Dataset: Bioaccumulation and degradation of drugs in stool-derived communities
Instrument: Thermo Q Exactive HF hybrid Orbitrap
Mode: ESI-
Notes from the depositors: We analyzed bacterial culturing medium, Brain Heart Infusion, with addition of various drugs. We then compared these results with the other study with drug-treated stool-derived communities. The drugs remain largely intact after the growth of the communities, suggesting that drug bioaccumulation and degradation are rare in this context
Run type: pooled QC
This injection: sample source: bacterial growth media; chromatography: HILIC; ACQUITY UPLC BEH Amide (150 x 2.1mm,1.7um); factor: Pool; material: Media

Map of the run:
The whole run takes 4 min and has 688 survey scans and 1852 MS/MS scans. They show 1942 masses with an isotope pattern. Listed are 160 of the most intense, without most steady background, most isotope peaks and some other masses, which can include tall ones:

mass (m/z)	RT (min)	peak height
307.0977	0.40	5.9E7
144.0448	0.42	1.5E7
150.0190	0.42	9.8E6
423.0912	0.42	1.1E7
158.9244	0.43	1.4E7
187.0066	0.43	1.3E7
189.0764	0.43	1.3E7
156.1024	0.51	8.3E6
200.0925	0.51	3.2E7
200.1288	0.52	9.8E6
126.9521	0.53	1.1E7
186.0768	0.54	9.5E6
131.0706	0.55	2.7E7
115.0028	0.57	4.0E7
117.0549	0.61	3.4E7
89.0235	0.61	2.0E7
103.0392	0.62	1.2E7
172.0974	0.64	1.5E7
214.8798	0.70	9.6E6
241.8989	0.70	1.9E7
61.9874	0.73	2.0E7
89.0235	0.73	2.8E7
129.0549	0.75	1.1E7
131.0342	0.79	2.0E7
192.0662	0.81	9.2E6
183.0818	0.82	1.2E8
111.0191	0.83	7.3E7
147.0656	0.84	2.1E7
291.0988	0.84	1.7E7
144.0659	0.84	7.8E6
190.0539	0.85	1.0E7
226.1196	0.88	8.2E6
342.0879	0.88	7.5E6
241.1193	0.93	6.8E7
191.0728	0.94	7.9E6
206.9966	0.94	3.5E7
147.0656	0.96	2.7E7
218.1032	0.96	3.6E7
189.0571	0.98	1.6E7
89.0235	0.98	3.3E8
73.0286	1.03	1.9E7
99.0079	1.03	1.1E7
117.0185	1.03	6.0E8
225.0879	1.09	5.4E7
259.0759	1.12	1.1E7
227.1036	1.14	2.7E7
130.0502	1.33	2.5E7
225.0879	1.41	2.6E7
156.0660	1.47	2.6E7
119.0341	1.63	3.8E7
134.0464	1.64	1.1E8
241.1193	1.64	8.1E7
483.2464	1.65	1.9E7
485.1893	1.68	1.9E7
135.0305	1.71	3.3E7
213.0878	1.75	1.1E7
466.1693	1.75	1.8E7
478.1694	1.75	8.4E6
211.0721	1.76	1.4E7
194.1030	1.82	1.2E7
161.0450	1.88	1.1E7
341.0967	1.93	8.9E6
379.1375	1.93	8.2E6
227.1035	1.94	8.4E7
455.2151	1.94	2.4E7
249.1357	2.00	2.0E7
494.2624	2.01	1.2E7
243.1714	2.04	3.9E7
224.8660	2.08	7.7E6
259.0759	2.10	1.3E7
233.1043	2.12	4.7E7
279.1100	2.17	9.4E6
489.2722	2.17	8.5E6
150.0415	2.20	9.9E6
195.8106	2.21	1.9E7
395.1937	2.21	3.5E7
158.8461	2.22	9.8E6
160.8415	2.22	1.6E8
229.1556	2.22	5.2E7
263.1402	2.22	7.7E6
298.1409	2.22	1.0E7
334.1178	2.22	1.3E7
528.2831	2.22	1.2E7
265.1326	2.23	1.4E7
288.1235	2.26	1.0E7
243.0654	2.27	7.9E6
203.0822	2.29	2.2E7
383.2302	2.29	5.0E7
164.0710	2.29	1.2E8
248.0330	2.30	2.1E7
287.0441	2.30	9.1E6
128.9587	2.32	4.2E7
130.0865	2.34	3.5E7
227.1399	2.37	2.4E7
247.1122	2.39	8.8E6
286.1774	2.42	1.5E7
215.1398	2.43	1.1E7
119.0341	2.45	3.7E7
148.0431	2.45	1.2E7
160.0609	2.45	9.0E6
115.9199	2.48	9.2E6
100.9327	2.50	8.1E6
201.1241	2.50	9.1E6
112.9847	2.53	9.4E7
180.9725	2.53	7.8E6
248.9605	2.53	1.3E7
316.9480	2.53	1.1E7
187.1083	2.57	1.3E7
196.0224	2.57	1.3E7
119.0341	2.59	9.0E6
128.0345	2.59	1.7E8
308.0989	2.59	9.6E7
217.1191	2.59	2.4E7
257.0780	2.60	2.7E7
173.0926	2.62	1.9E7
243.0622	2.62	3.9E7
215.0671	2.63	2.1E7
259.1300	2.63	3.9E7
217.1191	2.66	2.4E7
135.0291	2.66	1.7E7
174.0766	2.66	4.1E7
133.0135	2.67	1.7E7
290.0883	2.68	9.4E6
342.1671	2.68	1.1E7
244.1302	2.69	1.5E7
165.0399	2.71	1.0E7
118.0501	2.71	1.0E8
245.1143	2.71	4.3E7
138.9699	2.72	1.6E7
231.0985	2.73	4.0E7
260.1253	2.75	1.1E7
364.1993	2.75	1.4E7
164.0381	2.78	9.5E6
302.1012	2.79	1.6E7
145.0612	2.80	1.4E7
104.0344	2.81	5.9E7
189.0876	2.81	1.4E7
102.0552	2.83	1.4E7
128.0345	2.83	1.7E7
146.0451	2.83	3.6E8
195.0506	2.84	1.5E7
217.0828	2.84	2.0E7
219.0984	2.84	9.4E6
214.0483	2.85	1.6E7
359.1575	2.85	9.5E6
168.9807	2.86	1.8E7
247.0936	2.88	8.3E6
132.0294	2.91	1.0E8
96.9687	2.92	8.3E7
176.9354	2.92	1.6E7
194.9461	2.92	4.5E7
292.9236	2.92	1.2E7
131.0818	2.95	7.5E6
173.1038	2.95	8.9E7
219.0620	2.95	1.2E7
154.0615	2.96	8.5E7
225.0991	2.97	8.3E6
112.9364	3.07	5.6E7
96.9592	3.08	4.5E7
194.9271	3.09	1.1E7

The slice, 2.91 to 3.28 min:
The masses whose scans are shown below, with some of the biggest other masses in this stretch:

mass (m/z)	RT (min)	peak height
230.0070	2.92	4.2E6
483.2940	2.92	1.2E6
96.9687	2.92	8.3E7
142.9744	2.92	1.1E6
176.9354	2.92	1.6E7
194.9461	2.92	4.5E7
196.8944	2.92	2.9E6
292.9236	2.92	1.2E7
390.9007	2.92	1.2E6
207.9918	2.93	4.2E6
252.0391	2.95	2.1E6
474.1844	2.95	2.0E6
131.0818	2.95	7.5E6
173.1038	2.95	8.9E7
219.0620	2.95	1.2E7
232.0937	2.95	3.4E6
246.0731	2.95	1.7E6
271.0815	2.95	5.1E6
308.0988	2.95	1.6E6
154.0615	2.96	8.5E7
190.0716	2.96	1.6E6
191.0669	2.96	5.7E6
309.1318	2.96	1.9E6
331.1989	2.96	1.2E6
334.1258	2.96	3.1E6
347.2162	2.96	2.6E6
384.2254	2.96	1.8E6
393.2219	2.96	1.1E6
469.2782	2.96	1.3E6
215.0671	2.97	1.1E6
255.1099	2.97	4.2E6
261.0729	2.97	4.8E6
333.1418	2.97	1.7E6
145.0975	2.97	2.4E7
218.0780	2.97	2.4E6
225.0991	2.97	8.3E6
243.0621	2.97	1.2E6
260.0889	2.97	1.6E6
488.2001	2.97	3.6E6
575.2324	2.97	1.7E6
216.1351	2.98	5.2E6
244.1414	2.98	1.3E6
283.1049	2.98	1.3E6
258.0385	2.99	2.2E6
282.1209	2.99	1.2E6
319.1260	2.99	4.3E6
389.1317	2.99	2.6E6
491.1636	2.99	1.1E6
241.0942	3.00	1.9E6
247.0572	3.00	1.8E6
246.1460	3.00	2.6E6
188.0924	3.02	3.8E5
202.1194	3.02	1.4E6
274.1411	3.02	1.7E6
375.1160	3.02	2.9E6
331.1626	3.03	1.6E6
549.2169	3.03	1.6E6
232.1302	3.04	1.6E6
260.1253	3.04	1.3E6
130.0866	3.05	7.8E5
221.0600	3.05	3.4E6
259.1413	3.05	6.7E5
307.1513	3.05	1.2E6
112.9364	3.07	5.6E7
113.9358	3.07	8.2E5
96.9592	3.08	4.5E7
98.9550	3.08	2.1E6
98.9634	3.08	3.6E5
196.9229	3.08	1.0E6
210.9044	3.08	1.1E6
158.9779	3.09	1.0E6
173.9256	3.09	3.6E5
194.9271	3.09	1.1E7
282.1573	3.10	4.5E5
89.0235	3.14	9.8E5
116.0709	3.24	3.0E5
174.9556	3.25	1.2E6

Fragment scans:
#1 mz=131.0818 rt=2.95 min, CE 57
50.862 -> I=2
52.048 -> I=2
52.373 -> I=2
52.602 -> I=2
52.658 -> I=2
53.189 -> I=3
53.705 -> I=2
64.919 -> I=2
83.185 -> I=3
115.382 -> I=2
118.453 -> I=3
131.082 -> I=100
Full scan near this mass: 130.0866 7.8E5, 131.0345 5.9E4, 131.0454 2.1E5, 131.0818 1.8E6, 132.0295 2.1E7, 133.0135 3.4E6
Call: Best ion formula, uncertain: C5H11N2O2-. A better scan would help confirm this.

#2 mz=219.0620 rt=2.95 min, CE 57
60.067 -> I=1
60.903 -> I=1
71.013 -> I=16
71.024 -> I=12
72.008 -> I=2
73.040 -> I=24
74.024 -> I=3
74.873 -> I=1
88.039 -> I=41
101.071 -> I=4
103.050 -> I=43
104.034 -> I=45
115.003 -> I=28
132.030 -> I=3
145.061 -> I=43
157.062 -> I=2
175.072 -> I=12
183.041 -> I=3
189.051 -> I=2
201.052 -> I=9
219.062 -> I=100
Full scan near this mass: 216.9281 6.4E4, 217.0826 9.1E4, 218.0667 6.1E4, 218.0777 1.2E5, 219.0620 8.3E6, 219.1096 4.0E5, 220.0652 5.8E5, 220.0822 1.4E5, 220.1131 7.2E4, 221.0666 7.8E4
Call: Tentatively H-ser-asp-oh, NC(CO)C(=O)NC(CC(=O)O)C(=O)O or a related isomer (C7H12N2O6, [M-H]-). Confidence 0.63. Class: Carboxylic acids and derivatives.
Peak formulas, by exact mass:
71.013 C3H3O2-
71.024 C2H3N2O-
72.008 C2H2NO2-
73.040 C2H5N2O-
74.024 C2H4NO2-
88.039 C3H6NO2-
101.071 C4H9N2O-
103.050 C3H7N2O2-
104.034 C3H6NO3-
115.003 C4H3O4-
132.030 C4H6NO4- loss of C3H5NO2
145.061 C5H9N2O3- loss of C2H2O3
157.062 C6H9N2O3- loss of CH2O3
175.072 C6H11N2O4- loss of CO2
183.041 C7H7N2O4- loss of 2 H2O
189.051 C6H9N2O5- loss of CH2O
201.052 C7H9N2O5- loss of H2O
219.062 precursor

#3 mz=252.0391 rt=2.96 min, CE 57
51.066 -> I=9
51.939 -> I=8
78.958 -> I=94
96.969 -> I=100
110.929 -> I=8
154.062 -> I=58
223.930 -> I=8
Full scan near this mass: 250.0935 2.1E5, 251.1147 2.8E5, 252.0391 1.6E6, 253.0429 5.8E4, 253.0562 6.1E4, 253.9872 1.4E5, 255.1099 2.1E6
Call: Best ion formula, uncertain: C6H11N3O6P-. Confidence 0.82. Class: Carboxylic acids and derivatives.
Peak formulas, by exact mass:
78.958 O3P-
96.969 H2O4P-
154.062 C6H8N3O2- loss of H3PO4

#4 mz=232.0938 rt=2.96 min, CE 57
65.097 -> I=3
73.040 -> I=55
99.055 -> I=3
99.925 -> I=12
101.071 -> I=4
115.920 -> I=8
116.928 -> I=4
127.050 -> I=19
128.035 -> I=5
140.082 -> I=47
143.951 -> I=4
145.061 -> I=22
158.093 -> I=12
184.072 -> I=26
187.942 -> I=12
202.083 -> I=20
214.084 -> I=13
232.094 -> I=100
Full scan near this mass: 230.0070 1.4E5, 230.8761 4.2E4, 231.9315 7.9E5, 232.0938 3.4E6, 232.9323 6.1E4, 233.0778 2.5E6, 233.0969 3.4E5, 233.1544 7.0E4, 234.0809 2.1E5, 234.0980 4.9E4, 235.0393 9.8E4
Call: Tentatively Ser-Gln, NC(=O)CCC(NC(=O)C(N)CO)C(=O)O or a related isomer (C8H15N3O5, [M-H]-). Confidence 0.70. Class: Carboxylic acids and derivatives.
Peak formulas, by exact mass:
73.040 C2H5N2O-
99.055 C4H7N2O-
101.071 C4H9N2O-
127.050 C5H7N2O2-
128.035 C5H6NO3-
140.082 C6H10N3O- loss of C2H4O4
145.061 C5H9N2O3- loss of C3H5NO2
184.072 C7H10N3O3- loss of CH4O2
202.083 C7H12N3O4- loss of CH2O
232.094 precursor

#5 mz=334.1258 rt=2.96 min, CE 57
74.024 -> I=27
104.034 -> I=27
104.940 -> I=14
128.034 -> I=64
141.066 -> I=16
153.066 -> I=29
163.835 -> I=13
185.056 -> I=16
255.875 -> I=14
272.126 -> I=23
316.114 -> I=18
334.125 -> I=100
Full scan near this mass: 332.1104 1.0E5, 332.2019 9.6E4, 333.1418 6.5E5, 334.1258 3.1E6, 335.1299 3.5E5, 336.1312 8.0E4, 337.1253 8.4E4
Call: Tentatively Thr-Glu-Ser, CC(O)C(N)C(=O)NC(CCC(=O)O)C(=O)NC(CO)C(=O)O or a related isomer (C12H21N3O8, [M-H]-). Confidence 0.56.
Peak formulas, by exact mass:
74.024 C2H4NO2-
104.034 C3H6NO3-
128.034 C5H6NO3-
141.066 C6H9N2O2-
153.066 C7H9N2O2-
185.056 C7H9N2O4-
316.114 C12H18N3O7- loss of H2O
334.125 precursor

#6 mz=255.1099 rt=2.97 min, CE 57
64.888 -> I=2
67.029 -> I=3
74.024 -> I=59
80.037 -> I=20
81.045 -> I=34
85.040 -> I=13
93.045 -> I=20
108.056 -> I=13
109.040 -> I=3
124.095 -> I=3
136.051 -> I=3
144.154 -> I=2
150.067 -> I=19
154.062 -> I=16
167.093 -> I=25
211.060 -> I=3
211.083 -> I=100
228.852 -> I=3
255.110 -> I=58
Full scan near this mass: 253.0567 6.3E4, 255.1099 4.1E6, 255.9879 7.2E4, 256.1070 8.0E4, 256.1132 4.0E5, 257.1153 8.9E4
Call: Composition C10H15N4O4-; not identified further. Confidence 1.00. Class: Carboxylic acids and derivatives.
Peak formulas, by exact mass:
74.024 C2H4NO2-
81.045 C4H5N2-
85.040 C3H5N2O-
93.045 C5H5N2-
108.056 C5H6N3-
150.067 C7H8N3O-
167.093 C7H11N4O- loss of C3H4O3
255.110 precursor

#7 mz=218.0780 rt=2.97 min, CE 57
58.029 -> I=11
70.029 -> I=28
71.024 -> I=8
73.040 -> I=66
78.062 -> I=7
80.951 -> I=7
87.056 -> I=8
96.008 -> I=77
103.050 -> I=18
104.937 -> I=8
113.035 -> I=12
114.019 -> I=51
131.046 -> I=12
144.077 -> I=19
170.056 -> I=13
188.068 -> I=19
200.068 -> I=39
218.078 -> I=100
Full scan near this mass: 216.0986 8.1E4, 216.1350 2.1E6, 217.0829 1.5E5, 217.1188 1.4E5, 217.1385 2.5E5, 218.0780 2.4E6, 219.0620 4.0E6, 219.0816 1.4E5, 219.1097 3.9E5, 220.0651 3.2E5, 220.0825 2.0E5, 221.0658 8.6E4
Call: Tentatively Ser-Asn, NC(=O)CC(NC(=O)C(N)CO)C(=O)O or a related isomer (C7H13N3O5, [M-H]-). Confidence 0.70. Class: Carboxylic acids and derivatives.
Peak formulas, by exact mass:
58.029 C2H4NO-
70.029 C3H4NO-
71.024 C2H3N2O-
73.040 C2H5N2O-
87.056 C3H7N2O-
96.008 C4H2NO2-
103.050 C3H7N2O2-
113.035 C4H5N2O2-
114.019 C4H4NO3-
131.046 C4H7N2O3- loss of C3H5NO2
144.077 C5H10N3O2- loss of C2H2O3
170.056 C6H8N3O3- loss of CH4O2
188.068 C6H10N3O4- loss of CH2O
218.078 precursor

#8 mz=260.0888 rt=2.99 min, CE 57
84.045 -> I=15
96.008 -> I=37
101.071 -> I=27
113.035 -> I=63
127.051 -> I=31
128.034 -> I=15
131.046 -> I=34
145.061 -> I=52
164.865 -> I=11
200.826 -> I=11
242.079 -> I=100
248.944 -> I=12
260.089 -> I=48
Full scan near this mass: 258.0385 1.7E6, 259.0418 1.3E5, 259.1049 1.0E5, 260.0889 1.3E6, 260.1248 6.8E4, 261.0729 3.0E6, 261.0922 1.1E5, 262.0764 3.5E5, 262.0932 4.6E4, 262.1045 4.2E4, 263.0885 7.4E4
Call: Composition C9H14N3O6-; not identified further. Confidence 1.00.
Peak formulas, by exact mass:
84.045 C4H6NO-
96.008 C4H2NO2-
101.071 C4H9N2O-
113.035 C4H5N2O2-
127.051 C5H7N2O2-
128.034 C5H6NO3-
131.046 C4H7N2O3-
145.061 C5H9N2O3-
260.089 precursor

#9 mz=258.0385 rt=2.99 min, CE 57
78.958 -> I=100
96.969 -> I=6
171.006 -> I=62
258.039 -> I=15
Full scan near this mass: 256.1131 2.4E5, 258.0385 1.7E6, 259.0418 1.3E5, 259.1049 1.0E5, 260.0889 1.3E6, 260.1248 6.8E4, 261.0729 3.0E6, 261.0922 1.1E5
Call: Tentatively glycero-3-phosphoserine, NC(COP(=O)(O)OCC(O)CO)C(=O)O (C6H14NO8P, [M-H]-). Confidence 0.64. Class: Glycerophospholipids.
Candidates for C6H14NO8P [M-H]-, with the chance of each:
glycero-3-phosphoserine, NC(COP(=O)(O)OCC(O)CO)C(=O)O, p=64%
NC(COP(=O)(O)OC(CO)CO)C(=O)O, p=5%
other, p=31%
Peak formulas, by exact mass:
78.958 O3P-
96.969 H2O4P-
171.006 C3H8O6P- loss of C3H5NO2
258.039 precursor

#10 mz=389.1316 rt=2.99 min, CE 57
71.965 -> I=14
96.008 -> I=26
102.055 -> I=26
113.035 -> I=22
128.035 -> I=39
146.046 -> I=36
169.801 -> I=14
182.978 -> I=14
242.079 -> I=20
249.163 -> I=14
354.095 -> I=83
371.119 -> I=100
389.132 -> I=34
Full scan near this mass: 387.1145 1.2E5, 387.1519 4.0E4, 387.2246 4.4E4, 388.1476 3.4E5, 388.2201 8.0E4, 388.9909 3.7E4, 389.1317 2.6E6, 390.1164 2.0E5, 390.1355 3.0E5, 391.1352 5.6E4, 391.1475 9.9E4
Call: Tentatively Asp-Gln-Glu, NC(=O)CCC(NC(=O)C(N)CC(=O)O)C(=O)NC(CCC(=O)O)C(=O)O or a related isomer (C14H22N4O9, [M-H]-). Confidence 0.56.
Peak formulas, by exact mass:
96.008 C4H2NO2-
102.055 C4H8NO2-
113.035 C4H5N2O2-
128.035 C5H6NO3-
146.046 C5H8NO4-
371.119 C14H19N4O8- loss of H2O
389.132 precursor

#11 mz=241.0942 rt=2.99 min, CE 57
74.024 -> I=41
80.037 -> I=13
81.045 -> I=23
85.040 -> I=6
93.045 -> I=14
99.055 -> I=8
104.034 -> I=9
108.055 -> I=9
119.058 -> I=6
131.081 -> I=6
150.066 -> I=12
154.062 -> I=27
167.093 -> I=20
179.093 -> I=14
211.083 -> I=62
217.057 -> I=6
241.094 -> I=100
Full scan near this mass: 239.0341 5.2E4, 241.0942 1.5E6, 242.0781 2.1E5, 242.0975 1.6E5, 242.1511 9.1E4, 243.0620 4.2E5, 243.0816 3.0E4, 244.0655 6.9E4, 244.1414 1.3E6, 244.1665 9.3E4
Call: Tentatively Histidylserine, NC(Cc1c[nH]cn1)C(=O)NC(CO)C(=O)O or a related isomer (C9H14N4O4, [M-H]-). Confidence 0.51. Class: Carboxylic acids and derivatives.
Peak formulas, by exact mass:
74.024 C2H4NO2-
81.045 C4H5N2-
85.040 C3H5N2O-
93.045 C5H5N2-
99.055 C4H7N2O-
104.034 C3H6NO3-
108.055 C5H6N3-
131.081 C5H11N2O2-
150.066 C7H8N3O- loss of C2H5NO3
154.062 C6H8N3O2- loss of C3H5NO2
167.093 C7H11N4O- loss of C2H2O3
179.093 C8H11N4O- loss of CH2O3
211.083 C8H11N4O3- loss of CH2O
241.094 precursor

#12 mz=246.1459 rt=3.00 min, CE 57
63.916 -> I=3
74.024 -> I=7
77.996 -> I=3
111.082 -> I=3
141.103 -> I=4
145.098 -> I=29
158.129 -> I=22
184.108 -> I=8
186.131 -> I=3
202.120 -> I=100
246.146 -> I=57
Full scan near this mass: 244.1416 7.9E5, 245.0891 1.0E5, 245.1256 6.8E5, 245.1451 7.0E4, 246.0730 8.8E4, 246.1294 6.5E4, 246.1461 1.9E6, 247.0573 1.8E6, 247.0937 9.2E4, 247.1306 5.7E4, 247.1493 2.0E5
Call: Composition C10H20N3O4-; not identified further.

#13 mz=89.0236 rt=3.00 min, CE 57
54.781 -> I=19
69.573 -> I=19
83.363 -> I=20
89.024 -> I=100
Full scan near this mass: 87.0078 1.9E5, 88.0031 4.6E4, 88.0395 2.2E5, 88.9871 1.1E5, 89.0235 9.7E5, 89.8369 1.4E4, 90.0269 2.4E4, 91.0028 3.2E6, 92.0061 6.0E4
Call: Best ion formula, uncertain: C3H5O3-. Possibly formed in the source.

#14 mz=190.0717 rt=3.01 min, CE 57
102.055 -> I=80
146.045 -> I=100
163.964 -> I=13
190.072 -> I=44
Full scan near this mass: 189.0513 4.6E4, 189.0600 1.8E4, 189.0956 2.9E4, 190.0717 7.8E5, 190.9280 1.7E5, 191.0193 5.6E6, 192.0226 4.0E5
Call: Likely formula C7H13NO5 ([M-H]-, ion C7H12NO5-). Confidence 0.89. Class: Carboxylic acids and derivatives.
Peak formulas, by exact mass:
102.055 C4H8NO2- loss of C3H4O3
146.045 C5H8NO4- loss of C2H4O
190.072 precursor

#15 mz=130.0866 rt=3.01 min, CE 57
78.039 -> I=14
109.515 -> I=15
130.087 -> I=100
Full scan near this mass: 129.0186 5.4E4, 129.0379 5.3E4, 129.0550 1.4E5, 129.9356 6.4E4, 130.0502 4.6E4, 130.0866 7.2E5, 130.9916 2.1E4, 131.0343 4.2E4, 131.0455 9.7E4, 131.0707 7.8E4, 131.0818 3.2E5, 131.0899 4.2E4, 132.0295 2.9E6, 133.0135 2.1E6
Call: Best ion formula, uncertain: C6H12NO2-. A better scan would help confirm this.

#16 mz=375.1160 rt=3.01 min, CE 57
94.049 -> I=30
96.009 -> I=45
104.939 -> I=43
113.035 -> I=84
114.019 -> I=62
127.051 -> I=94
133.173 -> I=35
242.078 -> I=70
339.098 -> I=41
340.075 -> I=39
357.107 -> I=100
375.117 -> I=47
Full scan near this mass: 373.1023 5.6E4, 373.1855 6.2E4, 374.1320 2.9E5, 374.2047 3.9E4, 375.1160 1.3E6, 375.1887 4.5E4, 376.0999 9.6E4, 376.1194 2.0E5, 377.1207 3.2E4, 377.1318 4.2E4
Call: Composition C13H19N4O9-; not identified further. Confidence 0.98. Class: Polypeptides.
Peak formulas, by exact mass:
94.049 C2H8NO3-
96.009 C4H2NO2-
113.035 C4H5N2O2-
114.019 C4H4NO3-
127.051 C5H7N2O2-
340.075 C13H14N3O8- loss of H2O + NH3
375.117 precursor

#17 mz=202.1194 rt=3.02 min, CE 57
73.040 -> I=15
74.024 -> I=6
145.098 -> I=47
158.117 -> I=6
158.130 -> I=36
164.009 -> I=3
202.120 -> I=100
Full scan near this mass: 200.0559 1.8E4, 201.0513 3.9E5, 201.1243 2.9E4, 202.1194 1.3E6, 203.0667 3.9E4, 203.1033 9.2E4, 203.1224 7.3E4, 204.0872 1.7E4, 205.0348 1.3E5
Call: [M-H]- of C8H17N3O3; probably GK dipeptide, NCCCCC(NC(=O)CN)C(=O)O or a near isomer. Confidence 0.72. Class: Carboxylic acids and derivatives.
Peak formulas, by exact mass:
73.040 C2H5N2O-
74.024 C2H4NO2-
145.098 C6H13N2O2- loss of C2H3NO
158.130 C7H16N3O- loss of CO2
202.120 precursor

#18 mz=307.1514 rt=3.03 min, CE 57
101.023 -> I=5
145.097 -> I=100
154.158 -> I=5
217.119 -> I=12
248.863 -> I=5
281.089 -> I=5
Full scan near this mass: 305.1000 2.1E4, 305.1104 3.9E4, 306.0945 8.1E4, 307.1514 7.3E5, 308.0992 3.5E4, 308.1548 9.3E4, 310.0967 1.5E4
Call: [M-H]- of C12H24N2O7, probably fructosyl-lysine, NC(CCCCNCC(=O)C(O)C(O)C(O)CO)C(=O)O. Confidence 0.85. Class: Carboxylic acids and derivatives.
Candidates for C12H24N2O7 [M-H]-, with the chance of each:
fructosyl-lysine, NC(CCCCNCC(=O)C(O)C(O)C(O)CO)C(=O)O, p=85%
other, p=15%
Peak formulas, by exact mass:
101.023 C4H5O3-
145.097 C6H13N2O2-
154.158 C10H20N-
217.119 C9H17N2O4- loss of C3H6O3

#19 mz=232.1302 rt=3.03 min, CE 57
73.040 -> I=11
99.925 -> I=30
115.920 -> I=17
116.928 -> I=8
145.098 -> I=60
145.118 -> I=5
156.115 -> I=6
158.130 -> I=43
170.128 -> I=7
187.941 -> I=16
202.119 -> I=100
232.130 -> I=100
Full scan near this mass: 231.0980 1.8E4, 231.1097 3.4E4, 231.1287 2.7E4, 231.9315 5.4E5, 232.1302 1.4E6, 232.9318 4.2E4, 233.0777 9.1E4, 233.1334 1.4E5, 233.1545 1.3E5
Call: Tentatively Seryl-lysine, NCCCCC(NC(=O)C(N)CO)C(=O)O or a related isomer (C9H19N3O4, [M-H]-). Confidence 0.69. Class: Carboxylic acids and derivatives.
Peak formulas, by exact mass:
73.040 C2H5N2O-
145.098 C6H13N2O2- loss of C3H5NO2
158.130 C7H16N3O- loss of C2H2O3
170.128 C8H16N3O- loss of CH2O3
202.119 C8H16N3O3- loss of CH2O
232.130 precursor

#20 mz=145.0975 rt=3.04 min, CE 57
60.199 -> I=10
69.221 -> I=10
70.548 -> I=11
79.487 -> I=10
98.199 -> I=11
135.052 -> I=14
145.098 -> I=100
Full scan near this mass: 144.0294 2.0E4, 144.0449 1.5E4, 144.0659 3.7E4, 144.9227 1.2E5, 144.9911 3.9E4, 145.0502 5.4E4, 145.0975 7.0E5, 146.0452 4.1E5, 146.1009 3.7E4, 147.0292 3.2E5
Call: Composition C6H13N2O2-; not identified further. Possibly formed in the source.

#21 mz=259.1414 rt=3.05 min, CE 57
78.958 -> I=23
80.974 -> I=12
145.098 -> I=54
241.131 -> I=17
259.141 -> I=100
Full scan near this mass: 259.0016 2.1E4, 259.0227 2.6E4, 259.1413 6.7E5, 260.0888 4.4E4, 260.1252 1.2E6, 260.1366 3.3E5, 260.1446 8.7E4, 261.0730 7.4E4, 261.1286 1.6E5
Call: Likely formula C10H20N4O4 ([M-H]-, ion C10H19N4O4-). Confidence 0.92. Class: Carboxylic acids and derivatives. A better scan would help confirm this.
Candidates for C10H20N4O4 [M-H]-, with the chance of each:
Asparaginyl-Lysine, NCCCCC(NC(=O)C(N)CC(N)=O)C(=O)O, p=20%
NC(=O)CC(N)C(=O)NCCCCC(N)C(=O)O (in silico), p=10%
other, p=70%
Peak formulas, by exact mass:
145.098 C6H13N2O2-
259.141 precursor

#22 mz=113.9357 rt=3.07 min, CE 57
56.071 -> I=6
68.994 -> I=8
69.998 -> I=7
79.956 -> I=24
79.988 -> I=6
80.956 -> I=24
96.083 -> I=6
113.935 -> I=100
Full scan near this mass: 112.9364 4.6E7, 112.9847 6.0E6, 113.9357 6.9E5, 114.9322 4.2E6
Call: Reads as inorganic or metal-containing ion. A better scan would help confirm this. Confidence 0.77.

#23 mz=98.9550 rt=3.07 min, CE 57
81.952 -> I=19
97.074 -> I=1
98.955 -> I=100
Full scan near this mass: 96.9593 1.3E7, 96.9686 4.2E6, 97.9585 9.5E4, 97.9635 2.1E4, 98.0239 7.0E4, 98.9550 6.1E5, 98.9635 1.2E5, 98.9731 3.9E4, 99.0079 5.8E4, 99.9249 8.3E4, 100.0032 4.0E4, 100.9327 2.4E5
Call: Reads as inorganic or metal-containing ion. A better scan would help confirm this. Confidence 0.78.

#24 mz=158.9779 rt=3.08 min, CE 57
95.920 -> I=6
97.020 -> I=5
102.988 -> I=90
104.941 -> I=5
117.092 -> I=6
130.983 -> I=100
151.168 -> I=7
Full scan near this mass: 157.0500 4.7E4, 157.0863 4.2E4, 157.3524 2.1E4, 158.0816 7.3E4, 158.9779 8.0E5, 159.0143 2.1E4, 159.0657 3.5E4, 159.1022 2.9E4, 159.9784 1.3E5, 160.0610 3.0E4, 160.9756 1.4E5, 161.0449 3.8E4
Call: Likely magnesium adduct ion: MgC3H3O6-. A better scan would help confirm this. Confidence 0.84.

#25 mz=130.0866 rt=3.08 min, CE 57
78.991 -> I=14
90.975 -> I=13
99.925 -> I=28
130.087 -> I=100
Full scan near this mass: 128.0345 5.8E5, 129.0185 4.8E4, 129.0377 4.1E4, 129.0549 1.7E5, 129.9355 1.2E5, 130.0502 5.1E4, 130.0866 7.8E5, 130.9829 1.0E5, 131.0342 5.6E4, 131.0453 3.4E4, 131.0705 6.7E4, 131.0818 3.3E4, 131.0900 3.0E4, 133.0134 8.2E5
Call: Best ion formula, uncertain: C6H12NO2-.

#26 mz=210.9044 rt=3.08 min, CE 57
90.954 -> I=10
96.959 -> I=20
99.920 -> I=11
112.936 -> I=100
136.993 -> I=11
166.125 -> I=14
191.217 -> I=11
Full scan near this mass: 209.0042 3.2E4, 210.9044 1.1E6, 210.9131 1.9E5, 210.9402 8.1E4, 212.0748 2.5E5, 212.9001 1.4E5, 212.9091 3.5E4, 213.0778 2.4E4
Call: Reads as inorganic or metal-containing ion. Confidence 0.65.

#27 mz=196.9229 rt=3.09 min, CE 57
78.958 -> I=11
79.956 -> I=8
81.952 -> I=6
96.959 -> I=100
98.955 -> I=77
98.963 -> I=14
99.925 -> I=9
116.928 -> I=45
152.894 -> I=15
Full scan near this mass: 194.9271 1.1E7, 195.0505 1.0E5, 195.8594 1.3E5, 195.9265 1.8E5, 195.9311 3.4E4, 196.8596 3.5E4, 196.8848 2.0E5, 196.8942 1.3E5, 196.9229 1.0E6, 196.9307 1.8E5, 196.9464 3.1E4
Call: Reads as inorganic or metal-containing ion. Confidence 0.80.

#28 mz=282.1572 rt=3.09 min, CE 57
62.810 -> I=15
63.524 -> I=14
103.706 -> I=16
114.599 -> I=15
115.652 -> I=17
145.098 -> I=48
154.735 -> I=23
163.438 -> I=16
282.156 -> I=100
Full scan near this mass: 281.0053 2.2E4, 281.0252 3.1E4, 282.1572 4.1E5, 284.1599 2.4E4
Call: Composition C12H20N5O3-; not identified further. A better scan would help confirm this.

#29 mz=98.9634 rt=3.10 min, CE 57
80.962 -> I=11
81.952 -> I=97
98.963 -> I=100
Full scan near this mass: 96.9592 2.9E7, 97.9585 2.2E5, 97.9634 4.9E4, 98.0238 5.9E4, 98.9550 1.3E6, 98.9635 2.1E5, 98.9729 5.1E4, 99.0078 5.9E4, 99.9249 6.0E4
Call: Reads as inorganic or metal-containing ion. Confidence 0.80. The spectrum may be mixed.

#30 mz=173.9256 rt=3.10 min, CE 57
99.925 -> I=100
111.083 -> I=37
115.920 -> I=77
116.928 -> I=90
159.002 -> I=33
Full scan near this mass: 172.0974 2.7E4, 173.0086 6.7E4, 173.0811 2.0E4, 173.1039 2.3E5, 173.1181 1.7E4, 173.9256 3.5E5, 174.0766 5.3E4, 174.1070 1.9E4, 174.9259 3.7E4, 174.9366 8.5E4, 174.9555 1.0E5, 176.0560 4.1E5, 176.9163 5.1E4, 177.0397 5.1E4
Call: Reads as inorganic or metal-containing ion. Confidence 0.65.

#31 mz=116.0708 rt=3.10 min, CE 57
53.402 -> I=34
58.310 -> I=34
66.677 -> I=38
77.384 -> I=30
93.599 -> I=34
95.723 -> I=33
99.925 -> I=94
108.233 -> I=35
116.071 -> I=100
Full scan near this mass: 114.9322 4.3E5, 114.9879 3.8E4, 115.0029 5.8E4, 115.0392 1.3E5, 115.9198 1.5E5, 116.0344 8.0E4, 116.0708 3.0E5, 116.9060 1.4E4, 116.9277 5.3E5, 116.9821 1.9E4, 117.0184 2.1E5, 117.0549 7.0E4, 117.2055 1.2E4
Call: Composition C5H10NO2-; not identified further. A better scan would help confirm this. Much of the strong signal is not assigned to this ion.

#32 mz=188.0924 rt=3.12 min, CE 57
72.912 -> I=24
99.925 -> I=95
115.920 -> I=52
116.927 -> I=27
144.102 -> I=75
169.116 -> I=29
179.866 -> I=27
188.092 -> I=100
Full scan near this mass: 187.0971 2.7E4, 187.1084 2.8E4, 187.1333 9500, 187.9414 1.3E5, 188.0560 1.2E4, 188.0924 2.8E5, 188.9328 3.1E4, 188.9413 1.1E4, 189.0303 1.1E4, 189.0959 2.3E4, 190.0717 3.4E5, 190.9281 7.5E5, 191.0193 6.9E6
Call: Best ion formula, uncertain: C8H14NO4-. The call may need more than this one scan. Much of the strong signal is not assigned to this ion.

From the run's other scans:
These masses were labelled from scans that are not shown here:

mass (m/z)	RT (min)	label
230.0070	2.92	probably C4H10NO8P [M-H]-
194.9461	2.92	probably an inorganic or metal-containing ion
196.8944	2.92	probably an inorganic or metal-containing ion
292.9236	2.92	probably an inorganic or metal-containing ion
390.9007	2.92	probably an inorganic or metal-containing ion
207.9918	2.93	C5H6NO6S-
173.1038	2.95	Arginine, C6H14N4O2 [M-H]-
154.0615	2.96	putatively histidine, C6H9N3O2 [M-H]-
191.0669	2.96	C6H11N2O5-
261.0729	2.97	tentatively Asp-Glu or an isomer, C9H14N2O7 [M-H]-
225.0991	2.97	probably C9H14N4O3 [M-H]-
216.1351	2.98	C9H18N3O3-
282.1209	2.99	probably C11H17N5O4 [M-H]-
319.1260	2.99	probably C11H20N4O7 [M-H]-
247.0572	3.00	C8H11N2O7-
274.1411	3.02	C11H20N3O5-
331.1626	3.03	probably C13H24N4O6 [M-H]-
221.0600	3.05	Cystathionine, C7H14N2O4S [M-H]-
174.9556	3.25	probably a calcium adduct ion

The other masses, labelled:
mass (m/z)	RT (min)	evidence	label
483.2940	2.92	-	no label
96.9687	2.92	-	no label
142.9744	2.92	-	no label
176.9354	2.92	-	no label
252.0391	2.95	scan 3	tentatively C6H11N3O6P-
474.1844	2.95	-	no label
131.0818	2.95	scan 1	tentatively C5H11N2O2-
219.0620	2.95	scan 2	tentatively H-ser-asp-oh or an isomer, C7H12N2O6 [M-H]-
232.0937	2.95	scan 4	tentatively Ser-Gln or an isomer, C8H15N3O5 [M-H]-
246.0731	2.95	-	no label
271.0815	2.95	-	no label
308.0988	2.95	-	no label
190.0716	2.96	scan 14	probably C7H13NO5 [M-H]-
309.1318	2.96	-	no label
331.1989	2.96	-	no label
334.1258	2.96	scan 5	tentatively Thr-Glu-Ser or an isomer, C12H21N3O8 [M-H]-
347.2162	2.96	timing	probably [2M-H]- of the molecule that gives 173.1038 (Arginine)
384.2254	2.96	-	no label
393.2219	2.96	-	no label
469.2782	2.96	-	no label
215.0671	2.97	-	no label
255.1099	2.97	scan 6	C10H15N4O4-
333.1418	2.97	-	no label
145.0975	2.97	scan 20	probably C6H13N2O2-
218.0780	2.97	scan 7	tentatively Ser-Asn or an isomer, C7H13N3O5 [M-H]-
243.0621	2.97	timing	probably [M-H-H2O]- of the molecule that gives 261.0729 (tentatively Asp-Glu or an isomer)
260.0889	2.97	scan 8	C9H14N3O6-
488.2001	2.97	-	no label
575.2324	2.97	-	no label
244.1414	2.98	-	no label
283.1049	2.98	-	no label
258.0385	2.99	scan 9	tentatively glycero-3-phosphoserine, C6H14NO8P [M-H]-
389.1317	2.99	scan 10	tentatively Asp-Gln-Glu or an isomer, C14H22N4O9 [M-H]-
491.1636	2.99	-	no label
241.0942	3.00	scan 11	tentatively Histidylserine or an isomer, C9H14N4O4 [M-H]-
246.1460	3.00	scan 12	probably C10H20N3O4-
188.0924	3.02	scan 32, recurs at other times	tentatively C8H14NO4- (the spectrum may be mixed) (perhaps background, or a peak's tail)
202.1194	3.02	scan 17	likely GK dipeptide or an isomer, C8H17N3O3 [M-H]-
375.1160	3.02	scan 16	C13H19N4O9-
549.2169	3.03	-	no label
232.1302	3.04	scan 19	tentatively Seryl-lysine or an isomer, C9H19N3O4 [M-H]-
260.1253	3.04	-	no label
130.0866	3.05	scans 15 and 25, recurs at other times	tentatively C6H12NO2- (perhaps background, or a peak's tail)
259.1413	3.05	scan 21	probably C10H20N4O4 [M-H]-
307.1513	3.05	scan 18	likely fructosyl-lysine, C12H24N2O7 [M-H]-
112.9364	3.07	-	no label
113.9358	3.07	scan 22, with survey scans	probably an isotope peak of 112.9364
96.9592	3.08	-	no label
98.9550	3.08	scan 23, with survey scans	probably an isotope peak of 96.9592
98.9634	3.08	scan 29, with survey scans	probably an isotope peak of 96.9592
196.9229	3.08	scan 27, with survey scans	probably an isotope peak of 194.9271
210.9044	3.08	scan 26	probably an inorganic or metal-containing ion
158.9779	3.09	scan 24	probably a magnesium adduct ion
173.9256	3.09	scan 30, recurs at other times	probably an inorganic or metal-containing ion (perhaps background, or a peak's tail)
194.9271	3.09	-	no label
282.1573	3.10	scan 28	probably C12H20N5O3-
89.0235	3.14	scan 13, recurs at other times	tentatively C3H5O3- (perhaps background, or a peak's tail)
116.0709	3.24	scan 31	probably C5H10NO2- (the spectrum may be mixed)

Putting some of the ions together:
- At 2.95 min, 2 masses probably come from one molecule, Arginine (C6H14N4O2): 173.1038 [M-H]- and 347.2162 [2M-H]-.
- At 2.97 min, 2 masses probably come from one molecule, tentatively Asp-Glu or an isomer (C9H14N2O7): 261.0729 [M-H]- and 243.0621 [M-H-H2O]-.